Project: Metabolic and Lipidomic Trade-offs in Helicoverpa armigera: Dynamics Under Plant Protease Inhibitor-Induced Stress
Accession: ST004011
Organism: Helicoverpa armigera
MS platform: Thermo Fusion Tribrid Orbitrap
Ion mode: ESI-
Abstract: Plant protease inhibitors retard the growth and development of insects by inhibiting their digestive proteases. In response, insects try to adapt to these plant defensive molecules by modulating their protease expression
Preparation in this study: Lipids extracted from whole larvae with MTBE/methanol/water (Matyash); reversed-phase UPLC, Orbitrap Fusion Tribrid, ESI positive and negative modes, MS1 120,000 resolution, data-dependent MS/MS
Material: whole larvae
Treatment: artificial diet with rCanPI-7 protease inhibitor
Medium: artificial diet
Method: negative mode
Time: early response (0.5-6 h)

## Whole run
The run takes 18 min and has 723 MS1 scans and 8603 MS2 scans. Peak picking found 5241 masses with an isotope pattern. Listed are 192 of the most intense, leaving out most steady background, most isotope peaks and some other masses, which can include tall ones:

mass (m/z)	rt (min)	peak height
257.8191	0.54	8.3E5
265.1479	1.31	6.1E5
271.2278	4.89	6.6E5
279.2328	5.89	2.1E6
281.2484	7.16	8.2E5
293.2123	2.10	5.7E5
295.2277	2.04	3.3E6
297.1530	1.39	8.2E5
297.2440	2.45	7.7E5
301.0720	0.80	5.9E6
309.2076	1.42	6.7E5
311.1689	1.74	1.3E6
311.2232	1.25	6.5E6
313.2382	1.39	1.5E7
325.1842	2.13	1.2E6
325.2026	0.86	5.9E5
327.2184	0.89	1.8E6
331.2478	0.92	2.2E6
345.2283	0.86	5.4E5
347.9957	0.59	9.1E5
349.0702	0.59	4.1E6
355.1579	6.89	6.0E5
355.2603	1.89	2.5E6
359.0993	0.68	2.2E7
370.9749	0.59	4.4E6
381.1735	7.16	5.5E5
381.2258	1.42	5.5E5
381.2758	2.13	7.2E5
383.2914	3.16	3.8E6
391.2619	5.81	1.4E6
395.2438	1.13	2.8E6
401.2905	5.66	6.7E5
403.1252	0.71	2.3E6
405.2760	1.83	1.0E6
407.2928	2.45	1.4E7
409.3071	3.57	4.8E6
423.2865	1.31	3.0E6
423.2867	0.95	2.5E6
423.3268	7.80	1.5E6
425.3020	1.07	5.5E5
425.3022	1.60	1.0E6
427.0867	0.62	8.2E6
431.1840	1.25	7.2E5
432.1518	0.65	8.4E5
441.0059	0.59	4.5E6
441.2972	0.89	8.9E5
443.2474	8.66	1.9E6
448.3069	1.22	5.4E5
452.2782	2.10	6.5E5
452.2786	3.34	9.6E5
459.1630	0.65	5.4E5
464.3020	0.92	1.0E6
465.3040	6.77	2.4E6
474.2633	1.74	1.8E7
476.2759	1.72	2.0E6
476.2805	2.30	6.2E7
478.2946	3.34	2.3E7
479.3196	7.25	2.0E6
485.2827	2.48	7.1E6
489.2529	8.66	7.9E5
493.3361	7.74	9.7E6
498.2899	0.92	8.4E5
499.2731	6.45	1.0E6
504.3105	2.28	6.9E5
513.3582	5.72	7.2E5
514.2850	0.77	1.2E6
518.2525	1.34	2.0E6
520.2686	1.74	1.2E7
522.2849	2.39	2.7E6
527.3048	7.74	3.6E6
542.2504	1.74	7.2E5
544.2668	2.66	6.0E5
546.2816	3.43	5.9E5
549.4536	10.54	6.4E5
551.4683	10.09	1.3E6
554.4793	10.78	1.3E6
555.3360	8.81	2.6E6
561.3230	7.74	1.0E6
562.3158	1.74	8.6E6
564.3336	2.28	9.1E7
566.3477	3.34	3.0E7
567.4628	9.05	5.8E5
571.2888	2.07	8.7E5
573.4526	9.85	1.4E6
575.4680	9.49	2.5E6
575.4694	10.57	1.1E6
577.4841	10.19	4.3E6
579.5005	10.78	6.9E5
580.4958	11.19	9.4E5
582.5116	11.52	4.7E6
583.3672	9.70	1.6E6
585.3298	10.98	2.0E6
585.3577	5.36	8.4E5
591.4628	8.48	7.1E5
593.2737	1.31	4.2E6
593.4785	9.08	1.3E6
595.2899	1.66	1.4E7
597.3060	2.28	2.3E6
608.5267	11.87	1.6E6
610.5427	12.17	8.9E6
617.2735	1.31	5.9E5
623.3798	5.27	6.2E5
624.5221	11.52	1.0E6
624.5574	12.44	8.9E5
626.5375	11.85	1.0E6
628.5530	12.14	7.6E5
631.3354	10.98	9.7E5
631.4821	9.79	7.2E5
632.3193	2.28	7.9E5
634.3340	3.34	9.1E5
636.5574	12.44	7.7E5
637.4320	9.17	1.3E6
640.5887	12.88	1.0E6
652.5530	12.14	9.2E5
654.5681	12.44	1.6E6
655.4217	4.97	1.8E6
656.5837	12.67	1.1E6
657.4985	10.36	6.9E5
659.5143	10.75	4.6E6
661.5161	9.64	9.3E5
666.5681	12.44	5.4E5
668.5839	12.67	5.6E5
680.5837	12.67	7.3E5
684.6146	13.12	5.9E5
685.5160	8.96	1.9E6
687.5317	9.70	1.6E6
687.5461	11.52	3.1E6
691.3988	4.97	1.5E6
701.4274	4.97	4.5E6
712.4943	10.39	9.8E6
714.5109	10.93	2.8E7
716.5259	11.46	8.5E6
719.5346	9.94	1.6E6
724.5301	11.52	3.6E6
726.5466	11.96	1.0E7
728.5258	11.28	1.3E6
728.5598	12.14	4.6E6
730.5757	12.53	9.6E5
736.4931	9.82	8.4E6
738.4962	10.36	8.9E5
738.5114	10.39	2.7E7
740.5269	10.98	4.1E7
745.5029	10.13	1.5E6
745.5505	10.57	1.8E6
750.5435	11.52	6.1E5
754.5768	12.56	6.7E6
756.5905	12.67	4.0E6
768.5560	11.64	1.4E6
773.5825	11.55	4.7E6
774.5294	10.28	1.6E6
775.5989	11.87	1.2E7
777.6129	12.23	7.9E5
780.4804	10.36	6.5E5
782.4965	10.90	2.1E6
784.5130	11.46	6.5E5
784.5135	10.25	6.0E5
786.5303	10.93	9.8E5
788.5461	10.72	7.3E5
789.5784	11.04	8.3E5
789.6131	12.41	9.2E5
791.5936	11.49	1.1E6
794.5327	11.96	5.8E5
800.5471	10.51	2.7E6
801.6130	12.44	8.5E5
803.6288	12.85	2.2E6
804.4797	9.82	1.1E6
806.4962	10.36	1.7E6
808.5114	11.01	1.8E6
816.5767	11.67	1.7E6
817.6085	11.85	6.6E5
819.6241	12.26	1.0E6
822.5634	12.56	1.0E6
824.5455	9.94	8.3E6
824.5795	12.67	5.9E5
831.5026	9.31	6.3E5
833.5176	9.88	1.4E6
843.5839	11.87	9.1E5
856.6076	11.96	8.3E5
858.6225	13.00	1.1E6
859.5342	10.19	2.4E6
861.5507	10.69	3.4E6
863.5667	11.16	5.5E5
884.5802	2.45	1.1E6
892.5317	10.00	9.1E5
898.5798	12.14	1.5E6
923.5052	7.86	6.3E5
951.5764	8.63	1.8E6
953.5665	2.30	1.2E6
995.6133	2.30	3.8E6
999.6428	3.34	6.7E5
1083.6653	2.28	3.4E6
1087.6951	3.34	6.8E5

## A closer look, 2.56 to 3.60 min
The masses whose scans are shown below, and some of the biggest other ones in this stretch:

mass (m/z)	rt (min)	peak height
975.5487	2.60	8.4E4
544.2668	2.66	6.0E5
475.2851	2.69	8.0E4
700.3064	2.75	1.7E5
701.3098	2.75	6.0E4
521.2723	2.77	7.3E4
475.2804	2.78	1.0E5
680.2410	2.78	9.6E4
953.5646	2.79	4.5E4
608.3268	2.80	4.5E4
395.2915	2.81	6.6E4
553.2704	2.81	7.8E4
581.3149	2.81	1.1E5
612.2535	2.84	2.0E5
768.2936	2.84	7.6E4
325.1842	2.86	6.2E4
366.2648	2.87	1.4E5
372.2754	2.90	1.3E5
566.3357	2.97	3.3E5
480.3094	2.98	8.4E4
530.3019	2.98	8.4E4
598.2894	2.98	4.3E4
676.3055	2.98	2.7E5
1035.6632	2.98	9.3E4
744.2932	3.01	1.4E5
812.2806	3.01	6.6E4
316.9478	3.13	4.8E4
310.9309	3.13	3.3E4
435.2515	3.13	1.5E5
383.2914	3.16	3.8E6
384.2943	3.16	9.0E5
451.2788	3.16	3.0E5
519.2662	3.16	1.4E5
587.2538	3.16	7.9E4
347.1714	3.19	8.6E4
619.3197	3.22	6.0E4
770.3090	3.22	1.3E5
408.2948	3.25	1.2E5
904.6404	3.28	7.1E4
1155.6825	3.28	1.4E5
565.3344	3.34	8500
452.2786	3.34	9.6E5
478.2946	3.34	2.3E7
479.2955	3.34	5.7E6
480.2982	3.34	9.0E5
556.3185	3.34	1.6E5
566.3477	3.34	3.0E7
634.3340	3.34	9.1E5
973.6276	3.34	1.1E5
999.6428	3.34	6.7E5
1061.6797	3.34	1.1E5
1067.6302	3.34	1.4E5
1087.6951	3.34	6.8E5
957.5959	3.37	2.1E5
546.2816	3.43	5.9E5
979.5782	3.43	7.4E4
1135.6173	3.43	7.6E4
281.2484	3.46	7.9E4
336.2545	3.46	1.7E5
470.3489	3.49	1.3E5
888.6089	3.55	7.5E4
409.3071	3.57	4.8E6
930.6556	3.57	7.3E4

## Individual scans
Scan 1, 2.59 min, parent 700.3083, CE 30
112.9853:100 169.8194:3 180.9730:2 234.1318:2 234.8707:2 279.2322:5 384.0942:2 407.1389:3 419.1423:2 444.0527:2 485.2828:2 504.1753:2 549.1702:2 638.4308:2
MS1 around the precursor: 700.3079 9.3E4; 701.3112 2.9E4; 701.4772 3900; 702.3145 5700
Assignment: Unassigned.

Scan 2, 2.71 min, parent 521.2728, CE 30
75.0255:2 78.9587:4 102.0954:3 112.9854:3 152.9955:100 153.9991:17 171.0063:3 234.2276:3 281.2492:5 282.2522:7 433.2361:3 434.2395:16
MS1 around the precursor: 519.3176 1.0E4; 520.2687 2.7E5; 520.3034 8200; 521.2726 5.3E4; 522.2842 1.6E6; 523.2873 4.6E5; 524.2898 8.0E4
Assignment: Probably LPS 18:2, C24H44NO9P, as [M-H]-. What was isolated is the M+1 isotope of that ion.

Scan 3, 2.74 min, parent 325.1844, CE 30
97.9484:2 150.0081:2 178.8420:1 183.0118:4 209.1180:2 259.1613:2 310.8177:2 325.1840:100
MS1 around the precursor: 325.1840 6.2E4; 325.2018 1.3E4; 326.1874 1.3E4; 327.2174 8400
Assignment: Tentative composition C18H29O3S-.

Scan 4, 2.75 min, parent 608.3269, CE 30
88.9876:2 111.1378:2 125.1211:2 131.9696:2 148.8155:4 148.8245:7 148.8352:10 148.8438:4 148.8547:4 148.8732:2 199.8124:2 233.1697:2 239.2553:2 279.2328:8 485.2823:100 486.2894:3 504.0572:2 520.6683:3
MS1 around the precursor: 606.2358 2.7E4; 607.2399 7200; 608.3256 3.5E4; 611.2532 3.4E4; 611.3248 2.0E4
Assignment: Formula candidates: C28H50NO13- 0.09.

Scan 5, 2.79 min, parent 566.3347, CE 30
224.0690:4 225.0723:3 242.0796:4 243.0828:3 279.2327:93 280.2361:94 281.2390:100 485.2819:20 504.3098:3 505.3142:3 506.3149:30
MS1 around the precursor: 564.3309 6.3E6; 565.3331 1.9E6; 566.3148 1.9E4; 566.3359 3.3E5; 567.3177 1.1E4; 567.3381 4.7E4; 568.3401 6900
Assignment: Probably LPC 18:2, C26H50NO7P, as [M+HCOO]-. What was isolated is the M+2 isotope of that ion.

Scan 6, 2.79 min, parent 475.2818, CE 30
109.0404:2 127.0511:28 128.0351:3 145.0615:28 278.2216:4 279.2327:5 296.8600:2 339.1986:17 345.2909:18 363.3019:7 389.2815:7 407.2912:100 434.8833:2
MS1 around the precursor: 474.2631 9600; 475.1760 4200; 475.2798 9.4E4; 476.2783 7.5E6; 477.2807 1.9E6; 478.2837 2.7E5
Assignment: Formula candidates: C26H39N2O6- 0.52. If right, neutral C26H40N2O6, [M-H]-. Under C26H39N2O6-: fragment formulas: 389.2815 C23H37N2O3-, 345.2909 C22H37N2O-, 279.2327 C18H31O2-, 145.0615 C5H9N2O3-, 127.0511 C5H7N2O2-.

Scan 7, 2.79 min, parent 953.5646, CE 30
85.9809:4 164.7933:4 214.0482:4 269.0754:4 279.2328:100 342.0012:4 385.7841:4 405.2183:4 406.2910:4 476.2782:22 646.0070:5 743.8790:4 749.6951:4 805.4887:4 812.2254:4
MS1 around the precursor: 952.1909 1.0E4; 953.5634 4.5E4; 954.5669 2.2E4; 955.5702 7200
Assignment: Tentative composition C46H87N2O14P2-.
Peak assignments:
  279.2328 C18H31O2-
  214.0482 C5H13NO6P-

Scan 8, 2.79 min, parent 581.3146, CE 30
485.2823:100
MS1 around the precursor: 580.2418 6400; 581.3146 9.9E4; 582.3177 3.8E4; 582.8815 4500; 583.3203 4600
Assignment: Unassigned.

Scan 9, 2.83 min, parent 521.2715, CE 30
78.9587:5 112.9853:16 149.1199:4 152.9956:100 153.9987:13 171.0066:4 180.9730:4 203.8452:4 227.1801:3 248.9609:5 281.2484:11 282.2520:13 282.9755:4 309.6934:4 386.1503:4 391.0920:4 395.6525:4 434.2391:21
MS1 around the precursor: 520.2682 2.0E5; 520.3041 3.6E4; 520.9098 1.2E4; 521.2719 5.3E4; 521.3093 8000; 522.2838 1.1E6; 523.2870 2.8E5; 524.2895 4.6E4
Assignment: Probably LPS 18:2, C24H44NO9P, as [M-H]-. What was isolated is the M+1 isotope of that ion.

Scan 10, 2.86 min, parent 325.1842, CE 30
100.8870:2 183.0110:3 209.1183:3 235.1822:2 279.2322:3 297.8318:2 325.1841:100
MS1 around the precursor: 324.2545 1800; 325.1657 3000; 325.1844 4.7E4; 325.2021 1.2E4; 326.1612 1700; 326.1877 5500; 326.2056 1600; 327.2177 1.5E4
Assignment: Tentative composition C18H29O3S-. This scan alone may not settle the call.

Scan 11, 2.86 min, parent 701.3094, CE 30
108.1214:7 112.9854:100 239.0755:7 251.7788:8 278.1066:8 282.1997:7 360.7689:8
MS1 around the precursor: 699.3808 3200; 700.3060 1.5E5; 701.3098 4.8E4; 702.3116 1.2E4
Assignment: Formula candidates: C43H40F3N4O2- 0.35.

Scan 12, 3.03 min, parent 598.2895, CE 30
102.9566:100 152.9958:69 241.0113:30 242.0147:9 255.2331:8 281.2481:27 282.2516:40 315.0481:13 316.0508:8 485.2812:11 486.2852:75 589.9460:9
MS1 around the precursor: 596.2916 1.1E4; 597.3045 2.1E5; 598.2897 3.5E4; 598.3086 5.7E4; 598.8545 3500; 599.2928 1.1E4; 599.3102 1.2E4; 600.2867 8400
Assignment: Tentative composition C25H51ClNNaO9P-. This ion alone may not settle the call. The spectrum may be mixed.
Peak assignments:
  485.2812 C23H47ClO6P-
  281.2481 C18H33O2-
  255.2331 C16H31O2-

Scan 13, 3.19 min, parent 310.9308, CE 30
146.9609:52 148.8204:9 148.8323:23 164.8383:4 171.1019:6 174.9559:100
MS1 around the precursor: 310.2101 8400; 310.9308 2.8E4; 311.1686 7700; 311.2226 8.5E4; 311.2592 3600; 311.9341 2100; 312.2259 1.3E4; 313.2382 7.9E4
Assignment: Likely inorganic or metal-containing ion. The spectrum may be mixed.

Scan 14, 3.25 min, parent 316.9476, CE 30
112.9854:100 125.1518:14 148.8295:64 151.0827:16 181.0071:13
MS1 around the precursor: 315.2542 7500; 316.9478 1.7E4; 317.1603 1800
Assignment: Likely inorganic or metal-containing ion.

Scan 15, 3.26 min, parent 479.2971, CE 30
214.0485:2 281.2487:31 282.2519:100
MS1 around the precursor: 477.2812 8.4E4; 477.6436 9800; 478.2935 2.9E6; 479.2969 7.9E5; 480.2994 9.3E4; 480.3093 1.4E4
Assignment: The ion is C23H45NO7P-. What was isolated is the M+1 isotope of that ion.

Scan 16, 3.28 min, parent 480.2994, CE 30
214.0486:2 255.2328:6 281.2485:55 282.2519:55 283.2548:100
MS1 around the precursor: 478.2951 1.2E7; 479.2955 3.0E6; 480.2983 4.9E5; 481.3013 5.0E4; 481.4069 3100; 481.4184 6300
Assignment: A weak lead: LPE 18:1, C23H46NO7P, [M-H]-. What was isolated is the M+2 isotope of that ion.

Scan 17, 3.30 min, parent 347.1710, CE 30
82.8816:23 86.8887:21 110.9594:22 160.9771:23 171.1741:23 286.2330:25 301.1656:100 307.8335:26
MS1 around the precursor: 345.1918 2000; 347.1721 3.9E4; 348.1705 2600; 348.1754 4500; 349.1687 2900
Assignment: Tentative composition C16H27O8-. Much of the strong signal is not assigned to this ion.

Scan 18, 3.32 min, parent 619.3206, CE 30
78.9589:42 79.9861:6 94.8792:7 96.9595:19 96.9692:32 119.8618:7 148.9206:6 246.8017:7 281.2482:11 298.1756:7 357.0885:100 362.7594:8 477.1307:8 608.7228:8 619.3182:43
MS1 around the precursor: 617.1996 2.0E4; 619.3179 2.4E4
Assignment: Tentatively CCCCCC=CCC=CCCCCCCCC(=O)SCCNC(=O)CCNC(=O)C(O)C(C)(C)COP(=O)(O)O or a related isomer (C29H53N2O8PS, [M-H]-). This scan alone may not settle the call.
Peak assignments:
  619.3182 precursor
  357.0885 C11H22N2O7PS-
  281.2482 C18H33O2-
  96.9692 H2O4P-
  96.9595 HO4S-
  78.9589 O3P-

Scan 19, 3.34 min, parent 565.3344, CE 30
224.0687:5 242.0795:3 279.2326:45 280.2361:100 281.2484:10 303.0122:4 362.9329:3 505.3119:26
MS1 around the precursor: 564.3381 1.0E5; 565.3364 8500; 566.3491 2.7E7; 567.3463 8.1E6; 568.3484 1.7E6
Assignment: The ion is C27H51NO9P-. What was isolated is the M+1 isotope of that ion. The spectrum may be mixed.

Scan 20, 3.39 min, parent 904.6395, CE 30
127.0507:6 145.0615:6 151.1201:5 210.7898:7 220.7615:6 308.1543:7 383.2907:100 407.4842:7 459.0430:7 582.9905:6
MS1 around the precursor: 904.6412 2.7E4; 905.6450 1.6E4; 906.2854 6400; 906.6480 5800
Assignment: Unassigned.

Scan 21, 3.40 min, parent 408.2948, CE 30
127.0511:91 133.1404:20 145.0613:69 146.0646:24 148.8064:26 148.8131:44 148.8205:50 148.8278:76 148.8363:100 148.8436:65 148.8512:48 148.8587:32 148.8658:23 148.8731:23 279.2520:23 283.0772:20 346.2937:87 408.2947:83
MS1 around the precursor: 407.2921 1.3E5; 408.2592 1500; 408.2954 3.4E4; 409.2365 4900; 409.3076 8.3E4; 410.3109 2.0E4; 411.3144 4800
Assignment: The ion is C23H39N2O4-. What was isolated is the M+1 isotope of that ion.

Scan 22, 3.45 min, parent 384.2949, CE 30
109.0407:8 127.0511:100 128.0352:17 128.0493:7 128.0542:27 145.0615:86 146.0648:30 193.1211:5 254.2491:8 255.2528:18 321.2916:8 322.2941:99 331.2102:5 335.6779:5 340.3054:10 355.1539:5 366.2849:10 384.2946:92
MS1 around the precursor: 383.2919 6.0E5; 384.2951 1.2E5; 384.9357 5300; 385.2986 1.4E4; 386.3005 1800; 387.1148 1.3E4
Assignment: [M-H]- of C21H40N2O4; probably Gln-C16:0, CCCCCCCCCCCCCCCC(=O)NC(CCC(N)=O)C(=O)O or a near isomer. What was isolated is the M+1 isotope of that ion.

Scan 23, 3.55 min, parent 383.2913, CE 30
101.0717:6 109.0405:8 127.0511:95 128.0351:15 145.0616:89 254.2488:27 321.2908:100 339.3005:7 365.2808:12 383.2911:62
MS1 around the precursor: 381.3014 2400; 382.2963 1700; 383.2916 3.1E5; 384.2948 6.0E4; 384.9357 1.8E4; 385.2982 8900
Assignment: [M-H]- of C21H40N2O4; probably Gln-C16:0, CCCCCCCCCCCCCCCC(=O)NC(CCC(N)=O)C(=O)O or a near isomer. Class: Carboxylic acids and derivatives.
Peak assignments:
  383.2911 precursor
  365.2808 C21H37N2O3-
  339.3005 C20H39N2O2-
  321.2908 C20H37N2O-
  254.2488 C16H32NO-
  145.0616 C5H9N2O3-
  128.0351 C5H6NO3-
  127.0511 C5H7N2O2-
  109.0405 C5H5N2O-
  101.0717 C4H9N2O-

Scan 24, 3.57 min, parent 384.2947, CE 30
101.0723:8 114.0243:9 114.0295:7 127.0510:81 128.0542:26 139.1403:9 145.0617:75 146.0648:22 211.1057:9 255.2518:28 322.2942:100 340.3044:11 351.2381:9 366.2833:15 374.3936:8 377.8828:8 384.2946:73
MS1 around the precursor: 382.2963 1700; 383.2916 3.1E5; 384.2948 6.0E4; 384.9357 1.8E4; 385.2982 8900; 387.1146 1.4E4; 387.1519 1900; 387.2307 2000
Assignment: The ion is C21H39N2O4-. What was isolated is the M+1 isotope of that ion.

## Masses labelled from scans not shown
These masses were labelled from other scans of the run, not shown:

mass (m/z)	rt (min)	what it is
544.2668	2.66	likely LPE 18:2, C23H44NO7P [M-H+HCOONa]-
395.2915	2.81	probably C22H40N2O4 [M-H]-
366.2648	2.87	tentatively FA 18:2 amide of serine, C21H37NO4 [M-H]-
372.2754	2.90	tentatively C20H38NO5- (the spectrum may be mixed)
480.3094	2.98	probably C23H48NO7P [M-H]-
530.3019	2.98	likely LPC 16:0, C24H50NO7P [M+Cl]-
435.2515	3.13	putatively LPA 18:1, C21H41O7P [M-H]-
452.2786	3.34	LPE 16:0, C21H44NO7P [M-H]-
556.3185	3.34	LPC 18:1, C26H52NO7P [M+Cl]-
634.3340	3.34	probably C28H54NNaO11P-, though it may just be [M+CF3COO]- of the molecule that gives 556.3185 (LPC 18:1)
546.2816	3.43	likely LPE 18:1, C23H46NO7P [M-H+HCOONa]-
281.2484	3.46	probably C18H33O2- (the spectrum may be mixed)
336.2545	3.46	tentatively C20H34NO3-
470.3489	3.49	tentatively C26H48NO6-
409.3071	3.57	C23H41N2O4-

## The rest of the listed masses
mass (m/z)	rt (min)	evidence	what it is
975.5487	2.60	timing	probably [2M+Na-2H]- of the molecule that gives 544.2668 (likely LPE 18:2)
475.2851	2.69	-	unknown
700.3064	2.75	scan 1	unknown
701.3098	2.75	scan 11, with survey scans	probably an isotope peak of 700.3064
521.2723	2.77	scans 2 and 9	perhaps an isotope peak of C24H43NO9P-
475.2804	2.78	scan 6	unknown
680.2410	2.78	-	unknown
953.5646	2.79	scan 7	tentatively C46H87N2O14P2-
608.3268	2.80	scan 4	unknown
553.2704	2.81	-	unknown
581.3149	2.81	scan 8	unknown
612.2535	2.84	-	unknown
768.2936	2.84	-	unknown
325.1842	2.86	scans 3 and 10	tentatively C18H29O3S-
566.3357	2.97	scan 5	perhaps an isotope peak of C27H51NO9P-
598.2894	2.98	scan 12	tentatively C25H51ClNNaO9P- (the spectrum may be mixed)
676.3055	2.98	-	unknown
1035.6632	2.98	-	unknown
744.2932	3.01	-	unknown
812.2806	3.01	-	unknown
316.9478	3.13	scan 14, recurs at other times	probably an inorganic or metal-containing ion (perhaps background, or a peak's tail)
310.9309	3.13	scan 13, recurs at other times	probably an inorganic or metal-containing ion (perhaps background, or a peak's tail)
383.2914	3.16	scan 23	likely Gln-C16:0 or an isomer, C21H40N2O4 [M-H]-
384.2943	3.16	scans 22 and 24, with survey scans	probably an isotope peak of 383.2914
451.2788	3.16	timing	probably [M-H+HCOONa]- of the molecule that gives 383.2914 (likely Gln-C16:0 or an isomer)
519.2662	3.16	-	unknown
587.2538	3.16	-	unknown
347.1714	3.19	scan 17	tentatively C16H27O8- (the spectrum may be mixed)
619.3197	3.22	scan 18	tentatively CCCCCC=CCC=CCCCCCCCC(=O)SCCNC(=O)CCNC(=O)C(O)C(C)(C)COP(=O)(O)O or an isomer, C29H53N2O8PS [M-H]-
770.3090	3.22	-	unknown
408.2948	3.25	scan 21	perhaps an isotope peak of C23H39N2O4-
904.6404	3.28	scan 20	unknown
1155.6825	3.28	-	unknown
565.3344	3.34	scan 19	perhaps an isotope peak of C27H51NO9P-
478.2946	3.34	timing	probably [M-H]- of the molecule that gives 546.2816 (likely LPE 18:1)
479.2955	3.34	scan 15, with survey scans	probably an isotope peak of 478.2946
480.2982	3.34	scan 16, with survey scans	probably an isotope peak of 478.2946
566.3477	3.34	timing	probably [M+HCOO]- of the molecule that gives 556.3185 (LPC 18:1)
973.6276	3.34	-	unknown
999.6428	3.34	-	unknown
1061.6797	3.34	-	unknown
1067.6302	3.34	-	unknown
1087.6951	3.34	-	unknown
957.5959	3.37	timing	probably [2M-H]- of the molecule that gives 546.2816 (likely LPE 18:1)
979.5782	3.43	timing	probably [2M+Na-2H]- of the molecule that gives 546.2816 (likely LPE 18:1)
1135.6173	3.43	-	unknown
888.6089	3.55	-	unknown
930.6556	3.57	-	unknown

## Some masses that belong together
- At 2.66 min, 2 masses probably come from one molecule, likely LPE 18:2 (C23H44NO7P): 544.2668 [M-H+HCOONa]- and 975.5487 [2M+Na-2H]-.
- At 3.16 min, 2 masses probably come from one molecule, likely Gln-C16:0 or an isomer (C21H40N2O4): 383.2914 [M-H]- and 451.2788 [M-H+HCOONa]-.
- At 3.34 min, 2 masses probably come from one molecule, LPC 18:1 (C26H52NO7P): 556.3185 [M+Cl]- and 566.3477 [M+HCOO]-.
- At 3.43 min, 4 masses probably come from one molecule, likely LPE 18:1 (C23H46NO7P): 546.2816 [M-H+HCOONa]-, 478.2946 [M-H]-, 957.5959 [2M-H]- and 979.5782 [2M+Na-2H]-.